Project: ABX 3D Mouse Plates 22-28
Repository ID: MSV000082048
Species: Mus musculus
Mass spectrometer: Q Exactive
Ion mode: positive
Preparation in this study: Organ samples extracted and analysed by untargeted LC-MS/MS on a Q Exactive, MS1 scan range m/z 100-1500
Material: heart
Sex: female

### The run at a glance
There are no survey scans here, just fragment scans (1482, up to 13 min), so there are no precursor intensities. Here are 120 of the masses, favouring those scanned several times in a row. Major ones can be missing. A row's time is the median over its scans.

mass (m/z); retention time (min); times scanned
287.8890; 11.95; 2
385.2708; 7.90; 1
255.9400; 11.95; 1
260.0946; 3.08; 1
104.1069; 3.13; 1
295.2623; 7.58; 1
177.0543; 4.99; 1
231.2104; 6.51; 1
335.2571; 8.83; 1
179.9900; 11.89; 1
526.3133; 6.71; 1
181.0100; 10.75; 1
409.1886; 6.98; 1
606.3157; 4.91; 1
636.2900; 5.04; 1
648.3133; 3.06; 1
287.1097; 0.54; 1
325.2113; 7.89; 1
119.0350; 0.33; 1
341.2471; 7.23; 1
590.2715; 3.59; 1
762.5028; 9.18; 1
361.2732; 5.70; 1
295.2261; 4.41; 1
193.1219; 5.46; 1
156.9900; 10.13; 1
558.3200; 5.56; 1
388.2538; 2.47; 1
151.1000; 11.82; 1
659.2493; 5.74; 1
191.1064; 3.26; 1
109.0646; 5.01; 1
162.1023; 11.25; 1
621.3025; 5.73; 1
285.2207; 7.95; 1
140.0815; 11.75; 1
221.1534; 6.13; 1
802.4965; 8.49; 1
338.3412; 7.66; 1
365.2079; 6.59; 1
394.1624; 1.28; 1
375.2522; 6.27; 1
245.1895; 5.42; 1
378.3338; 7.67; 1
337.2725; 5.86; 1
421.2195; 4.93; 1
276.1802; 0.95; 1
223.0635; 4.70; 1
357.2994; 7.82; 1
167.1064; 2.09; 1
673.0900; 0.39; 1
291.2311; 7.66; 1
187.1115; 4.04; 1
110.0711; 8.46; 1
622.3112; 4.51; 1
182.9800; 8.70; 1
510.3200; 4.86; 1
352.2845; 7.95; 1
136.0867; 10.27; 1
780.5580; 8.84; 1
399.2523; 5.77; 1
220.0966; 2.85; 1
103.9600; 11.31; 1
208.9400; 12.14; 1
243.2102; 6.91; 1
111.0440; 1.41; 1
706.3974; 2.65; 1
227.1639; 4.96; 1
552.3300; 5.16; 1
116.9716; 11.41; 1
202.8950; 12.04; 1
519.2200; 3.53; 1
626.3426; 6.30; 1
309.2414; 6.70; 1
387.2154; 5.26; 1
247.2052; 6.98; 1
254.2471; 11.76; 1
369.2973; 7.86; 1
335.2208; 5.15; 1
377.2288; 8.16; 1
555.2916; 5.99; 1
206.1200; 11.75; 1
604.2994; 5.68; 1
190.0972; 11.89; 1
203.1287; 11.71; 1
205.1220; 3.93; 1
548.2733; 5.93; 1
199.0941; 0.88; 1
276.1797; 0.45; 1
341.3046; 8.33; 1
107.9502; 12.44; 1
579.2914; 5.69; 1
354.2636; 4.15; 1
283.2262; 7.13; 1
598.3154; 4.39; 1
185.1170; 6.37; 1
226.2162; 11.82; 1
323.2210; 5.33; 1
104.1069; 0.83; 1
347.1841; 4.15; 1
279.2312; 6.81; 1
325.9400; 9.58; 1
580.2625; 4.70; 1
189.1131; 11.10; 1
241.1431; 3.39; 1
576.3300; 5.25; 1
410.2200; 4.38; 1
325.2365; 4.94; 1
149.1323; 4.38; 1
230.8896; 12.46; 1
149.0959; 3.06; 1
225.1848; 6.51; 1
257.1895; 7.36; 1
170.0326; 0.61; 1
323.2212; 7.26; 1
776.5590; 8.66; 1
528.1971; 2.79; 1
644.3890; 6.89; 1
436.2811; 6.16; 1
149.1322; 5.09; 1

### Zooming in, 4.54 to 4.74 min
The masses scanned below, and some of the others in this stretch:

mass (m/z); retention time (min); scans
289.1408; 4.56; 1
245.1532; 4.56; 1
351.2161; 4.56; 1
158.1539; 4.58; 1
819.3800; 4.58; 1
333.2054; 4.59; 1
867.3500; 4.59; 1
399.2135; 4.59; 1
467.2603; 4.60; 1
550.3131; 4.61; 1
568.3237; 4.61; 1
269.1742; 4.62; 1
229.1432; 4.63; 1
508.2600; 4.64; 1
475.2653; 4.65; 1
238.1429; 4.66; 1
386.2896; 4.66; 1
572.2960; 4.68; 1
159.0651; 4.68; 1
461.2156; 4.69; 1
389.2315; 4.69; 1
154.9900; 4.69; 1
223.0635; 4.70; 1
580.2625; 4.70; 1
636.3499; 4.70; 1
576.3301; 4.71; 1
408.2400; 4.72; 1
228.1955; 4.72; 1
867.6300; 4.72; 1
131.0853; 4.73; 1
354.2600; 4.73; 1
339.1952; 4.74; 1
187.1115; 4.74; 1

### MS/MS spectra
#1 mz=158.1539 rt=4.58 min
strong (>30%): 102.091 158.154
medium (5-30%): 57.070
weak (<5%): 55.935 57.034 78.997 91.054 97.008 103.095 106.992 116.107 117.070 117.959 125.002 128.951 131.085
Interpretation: Ion C9H20NO+, likely [M+H]+ of C9H19NO; structure open. This scan alone may not settle the call.
Annotated peaks:
  57.070: C4H9+
  102.091: C5H12NO+
  158.154: precursor

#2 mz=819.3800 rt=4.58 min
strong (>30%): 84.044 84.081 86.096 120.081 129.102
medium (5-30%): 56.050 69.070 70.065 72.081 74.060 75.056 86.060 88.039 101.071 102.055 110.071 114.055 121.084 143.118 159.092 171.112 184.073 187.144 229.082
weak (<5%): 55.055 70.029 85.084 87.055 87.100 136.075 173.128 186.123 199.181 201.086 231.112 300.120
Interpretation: By mass alone: 171.112 C8H15N2O2+, 159.092 C10H11N2+, 143.118 C7H15N2O+, 129.102 C6H13N2O+, 120.081 C8H10N+, 114.055 C5H8NO2+, 110.071 C5H8N3+, 102.055 C4H8NO2+, 101.071 C4H9N2O+, 88.039 C3H6NO2+, 86.096 C5H12N+, 86.060 C4H8NO+, 84.081 C5H10N+, 84.044 C4H6NO+, 75.056 C2H7N2O+, 74.060 C3H8NO+, 72.081 C4H10N+, 70.065 C4H8N+, 69.070 C5H9+, 56.050 C3H6N+. Often a marker: 120.081 (phenylalanine immonium), 110.071 (histidine immonium), 84.081 (lysine or pipecolate immonium); isomers are possible.

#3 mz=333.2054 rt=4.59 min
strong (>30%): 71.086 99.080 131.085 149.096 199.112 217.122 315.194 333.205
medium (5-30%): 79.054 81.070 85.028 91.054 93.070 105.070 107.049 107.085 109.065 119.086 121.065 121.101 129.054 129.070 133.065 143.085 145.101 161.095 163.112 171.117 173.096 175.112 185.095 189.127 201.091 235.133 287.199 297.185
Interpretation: Composition C20H29O4+; not identified further.
Annotated peaks:
  71.086: C5H11+
  79.054: C6H7+
  81.070: C6H9+
  85.028: C4H5O2+
  91.054: C7H7+
  93.070: C7H9+
  99.080: C6H11O+
  105.070: C8H9+
  107.049: C7H7O+
  107.085: C8H11+
  109.065: C7H9O+
  119.086: C9H11+
  121.065: C8H9O+
  121.101: C9H13+
  129.054: C6H9O3+
  129.070: C10H9+
  131.085: C10H11+
  133.065: C9H9O+
  143.085: C11H11+
  145.101: C11H13+
  149.096: C10H13O+
  161.095: C11H13O+
  163.112: C11H15O+
  171.117: C13H15+
  173.096: C12H13O+
  175.112: C12H15O+
  189.127: C13H17O+
  199.112: C14H15O+
  201.091: C13H13O2+
  217.122: C14H17O2+
  235.133: C14H19O3+
  287.199: C19H27O2+
  297.185: C20H25O2+
  315.194: C20H27O3+
  333.205: precursor

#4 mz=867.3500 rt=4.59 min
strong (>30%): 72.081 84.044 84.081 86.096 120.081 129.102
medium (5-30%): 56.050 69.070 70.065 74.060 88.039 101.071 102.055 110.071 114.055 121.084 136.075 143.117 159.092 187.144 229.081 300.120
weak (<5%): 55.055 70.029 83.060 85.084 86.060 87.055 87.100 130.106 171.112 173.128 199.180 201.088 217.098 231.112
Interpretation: By mass alone: 159.092 C10H11N2+, 136.075 C8H10NO+, 129.102 C6H13N2O+, 120.081 C8H10N+, 114.055 C5H8NO2+, 110.071 C5H8N3+, 102.055 C4H8NO2+, 101.071 C4H9N2O+, 88.039 C3H6NO2+, 86.096 C5H12N+, 84.081 C5H10N+, 84.044 C4H6NO+, 74.060 C3H8NO+, 72.081 C4H10N+, 70.065 C4H8N+, 69.070 C5H9+, 56.050 C3H6N+. Often a marker: 120.081 (phenylalanine immonium), 110.071 (histidine immonium), 84.081 (lysine or pipecolate immonium); isomers are possible.

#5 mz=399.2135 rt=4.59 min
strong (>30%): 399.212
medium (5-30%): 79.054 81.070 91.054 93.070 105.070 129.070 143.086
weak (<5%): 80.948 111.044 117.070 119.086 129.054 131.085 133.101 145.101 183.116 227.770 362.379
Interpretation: Best ion formula, uncertain: C22H32NaO5+.
Annotated peaks:
  79.054: C6H7+
  81.070: C6H9+
  91.054: C7H7+
  93.070: C7H9+
  105.070: C8H9+
  111.044: C6H7O2+
  117.070: C9H9+
  119.086: C9H11+
  129.054: C6H9O3+
  129.070: C10H9+
  131.085: C10H11+
  133.101: C10H13+
  143.086: C11H11+
  145.101: C11H13+
  183.116: C14H15+
  399.212: precursor

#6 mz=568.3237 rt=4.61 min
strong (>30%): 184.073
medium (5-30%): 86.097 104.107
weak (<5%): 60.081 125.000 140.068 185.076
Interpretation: A weak lead: PC 18:1;O2, C26H50NO10P, [M+H]+.
Annotated peaks:
  86.097: C5H12N+
  104.107: C5H14NO+
  184.073: C5H15NO4P+

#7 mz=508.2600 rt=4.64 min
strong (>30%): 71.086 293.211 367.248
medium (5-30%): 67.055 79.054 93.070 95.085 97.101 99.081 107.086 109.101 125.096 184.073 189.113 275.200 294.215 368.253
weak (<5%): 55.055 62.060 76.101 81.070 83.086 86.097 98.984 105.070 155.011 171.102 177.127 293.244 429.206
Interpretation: By mass alone: 125.096 C8H13O+, 109.101 C8H13+, 107.086 C8H11+, 99.081 C6H11O+, 97.101 C7H13+, 95.085 C7H11+, 93.070 C7H9+, 79.054 C6H7+, 71.086 C5H11+, 67.055 C5H7+.

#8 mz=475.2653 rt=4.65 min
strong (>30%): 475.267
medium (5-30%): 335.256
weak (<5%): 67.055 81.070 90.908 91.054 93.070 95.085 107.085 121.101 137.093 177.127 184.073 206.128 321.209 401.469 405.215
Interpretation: By mass alone: 121.101 C9H13+, 107.085 C8H11+, 95.085 C7H11+, 93.070 C7H9+, 91.054 C7H7+, 81.070 C6H9+, 67.055 C5H7+. Candidate ion formulas, none certain: C25H40NaO7+, score 0.43.

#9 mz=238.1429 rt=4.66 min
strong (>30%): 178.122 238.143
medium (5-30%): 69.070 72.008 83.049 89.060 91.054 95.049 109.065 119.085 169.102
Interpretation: Ion C13H20NO3+, likely [M+H]+ of C13H19NO3; structure open.
Annotated peaks:
  69.070: C5H9+
  72.008: C2H2NO2+
  83.049: C5H7O+
  91.054: C7H7+
  95.049: C6H7O+
  109.065: C7H9O+
  119.085: C9H11+
  178.122: C11H16NO+
  238.143: precursor

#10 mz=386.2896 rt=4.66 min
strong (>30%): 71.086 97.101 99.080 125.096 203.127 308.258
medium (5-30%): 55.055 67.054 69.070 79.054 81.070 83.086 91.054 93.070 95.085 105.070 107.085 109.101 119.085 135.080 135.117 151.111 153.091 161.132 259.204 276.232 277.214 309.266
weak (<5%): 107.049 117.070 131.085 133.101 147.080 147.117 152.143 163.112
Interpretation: Candidate ion formulas, none certain: C21H40NO5+, score 0.87. If C21H40NO5+: fragments: 308.258 C19H34NO2+, 276.232 C18H30NO+, 203.127 C10H19O4+, 161.132 C12H17+, 153.091 C9H13O2+, 151.111 C10H15O+, 135.117 C10H15+, 135.080 C9H11O+, 133.101 C10H13+, 125.096 C8H13O+, 119.085 C9H11+, 109.101 C8H13+, 107.085 C8H11+, 105.070 C8H9+, 99.080 C6H11O+, 97.101 C7H13+, 95.085 C7H11+, 93.070 C7H9+, 91.054 C7H7+, 83.086 C6H11+, 81.070 C6H9+, 79.054 C6H7+, 71.086 C5H11+, 69.070 C5H9+, 67.054 C5H7+, 55.055 C4H7+.

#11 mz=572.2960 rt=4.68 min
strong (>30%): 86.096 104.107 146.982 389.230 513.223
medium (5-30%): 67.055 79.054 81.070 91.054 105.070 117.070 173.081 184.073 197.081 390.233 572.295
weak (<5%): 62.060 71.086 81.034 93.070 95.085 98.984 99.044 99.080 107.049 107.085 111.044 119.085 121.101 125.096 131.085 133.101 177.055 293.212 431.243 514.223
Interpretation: Ion C26H48NNaO9P+, likely [M+Na]+ of C26H48NO9P; structure open. Another ion of the same compound would help confirm this.
Annotated peaks:
  67.055: C5H7+
  79.054: C6H7+
  81.070: C6H9+
  86.096: C5H12N+
  91.054: C7H7+
  95.085: C7H11+
  99.044: C5H7O2+
  104.107: C5H14NO+
  105.070: C8H9+
  117.070: C9H9+
  146.982: C2H5NaO4P+
  173.081: C8H13O4+
  197.081: C10H13O4+
  513.223: C23H39NaO9P+
  572.295: precursor

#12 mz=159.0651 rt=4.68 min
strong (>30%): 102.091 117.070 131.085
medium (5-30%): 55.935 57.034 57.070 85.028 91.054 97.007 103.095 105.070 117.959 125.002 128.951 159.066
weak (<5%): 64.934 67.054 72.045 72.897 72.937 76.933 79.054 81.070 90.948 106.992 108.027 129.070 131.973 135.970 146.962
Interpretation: Best ion formula, uncertain: C7H11O4+. This scan alone may not settle the call.

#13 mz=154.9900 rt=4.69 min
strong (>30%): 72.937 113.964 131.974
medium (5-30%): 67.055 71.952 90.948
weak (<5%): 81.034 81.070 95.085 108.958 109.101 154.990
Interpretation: Likely inorganic or metal-containing ion.

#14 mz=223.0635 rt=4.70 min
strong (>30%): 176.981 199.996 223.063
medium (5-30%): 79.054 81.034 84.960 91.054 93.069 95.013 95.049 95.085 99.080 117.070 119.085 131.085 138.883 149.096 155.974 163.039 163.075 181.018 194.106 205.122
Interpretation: Neutral losses: C3H6 to 181.018. By mass alone: 131.085 C10H11+, 119.085 C9H11+, 117.070 C9H9+, 95.085 C7H11+, 95.049 C6H7O+, 93.069 C7H9+, 91.054 C7H7+, 81.034 C5H5O+, 79.054 C6H7+. Often a marker: 91.054 (benzyl or tropylium); isomers are possible.

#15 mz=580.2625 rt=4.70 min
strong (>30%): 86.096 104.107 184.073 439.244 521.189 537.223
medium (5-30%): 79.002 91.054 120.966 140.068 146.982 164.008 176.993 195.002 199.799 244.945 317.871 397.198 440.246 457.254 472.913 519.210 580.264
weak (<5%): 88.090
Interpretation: Neutral losses: C3H9N to 521.189, C2H8NO4P to 439.244. By mass alone: 104.107 C5H14NO+, 91.054 C7H7+, 86.096 C5H12N+. Often a marker: 104.107 (choline); isomers are possible.

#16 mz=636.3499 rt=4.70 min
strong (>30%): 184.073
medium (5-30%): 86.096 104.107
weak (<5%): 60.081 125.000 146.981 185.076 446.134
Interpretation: Best ion formula, uncertain: C30H55NO11P+. Likely class: Glycerophospholipids.
Annotated peaks:
  86.096: C5H12N+
  104.107: C5H14NO+
  184.073: C5H15NO4P+

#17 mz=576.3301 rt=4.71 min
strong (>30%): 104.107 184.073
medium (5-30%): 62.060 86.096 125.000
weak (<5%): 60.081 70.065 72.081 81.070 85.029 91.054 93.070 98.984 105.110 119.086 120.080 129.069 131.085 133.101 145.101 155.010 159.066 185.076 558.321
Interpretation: Ion C28H51NO9P+, likely [M+H]+ of C28H50NO9P; structure open.
Annotated peaks:
  60.081: C3H10N+
  62.060: C2H8NO+
  86.096: C5H12N+
  104.107: C5H14NO+
  125.000: C2H6O4P+
  159.066: C7H11O4+
  184.073: C5H15NO4P+

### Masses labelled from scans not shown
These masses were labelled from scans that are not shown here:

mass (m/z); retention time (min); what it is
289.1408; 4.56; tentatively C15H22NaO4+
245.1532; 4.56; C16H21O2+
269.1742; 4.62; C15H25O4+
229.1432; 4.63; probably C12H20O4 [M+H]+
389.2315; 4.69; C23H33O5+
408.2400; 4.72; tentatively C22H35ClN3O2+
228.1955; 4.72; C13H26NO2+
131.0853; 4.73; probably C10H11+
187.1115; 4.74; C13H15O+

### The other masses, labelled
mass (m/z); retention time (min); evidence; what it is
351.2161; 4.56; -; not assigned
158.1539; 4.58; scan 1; probably C9H19NO [M+H]+
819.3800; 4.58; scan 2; not assigned
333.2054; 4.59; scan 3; C20H29O4+
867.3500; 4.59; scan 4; not assigned
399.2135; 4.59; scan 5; tentatively C22H32NaO5+
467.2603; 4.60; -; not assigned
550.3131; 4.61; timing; probably [M+H-H2O]+ of the molecule that gives 568.3237 (tentatively PC 18:1;O2)
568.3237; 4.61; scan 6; tentatively PC 18:1;O2, C26H50NO10P [M+H]+
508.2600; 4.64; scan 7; not assigned
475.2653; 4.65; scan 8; not assigned
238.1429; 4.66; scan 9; probably C13H19NO3 [M+H]+
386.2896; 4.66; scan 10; not assigned
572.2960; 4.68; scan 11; probably C26H48NO9P [M+Na]+
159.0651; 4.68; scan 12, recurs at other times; tentatively C7H11O4+ (perhaps background, or a peak's tail)
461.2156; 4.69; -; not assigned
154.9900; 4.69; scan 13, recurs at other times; probably an inorganic or metal-containing ion (perhaps background, or a peak's tail)
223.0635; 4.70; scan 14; not assigned
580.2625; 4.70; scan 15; not assigned
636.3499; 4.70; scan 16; tentatively C30H55NO11P+
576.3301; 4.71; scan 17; probably C28H50NO9P [M+H]+
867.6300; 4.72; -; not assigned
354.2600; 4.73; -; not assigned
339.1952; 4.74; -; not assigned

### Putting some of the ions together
- At 4.61 min, 2 masses probably come from one molecule, tentatively PC 18:1;O2 (C26H50NO10P): 568.3237 [M+H]+ and 550.3131 [M+H-H2O]+.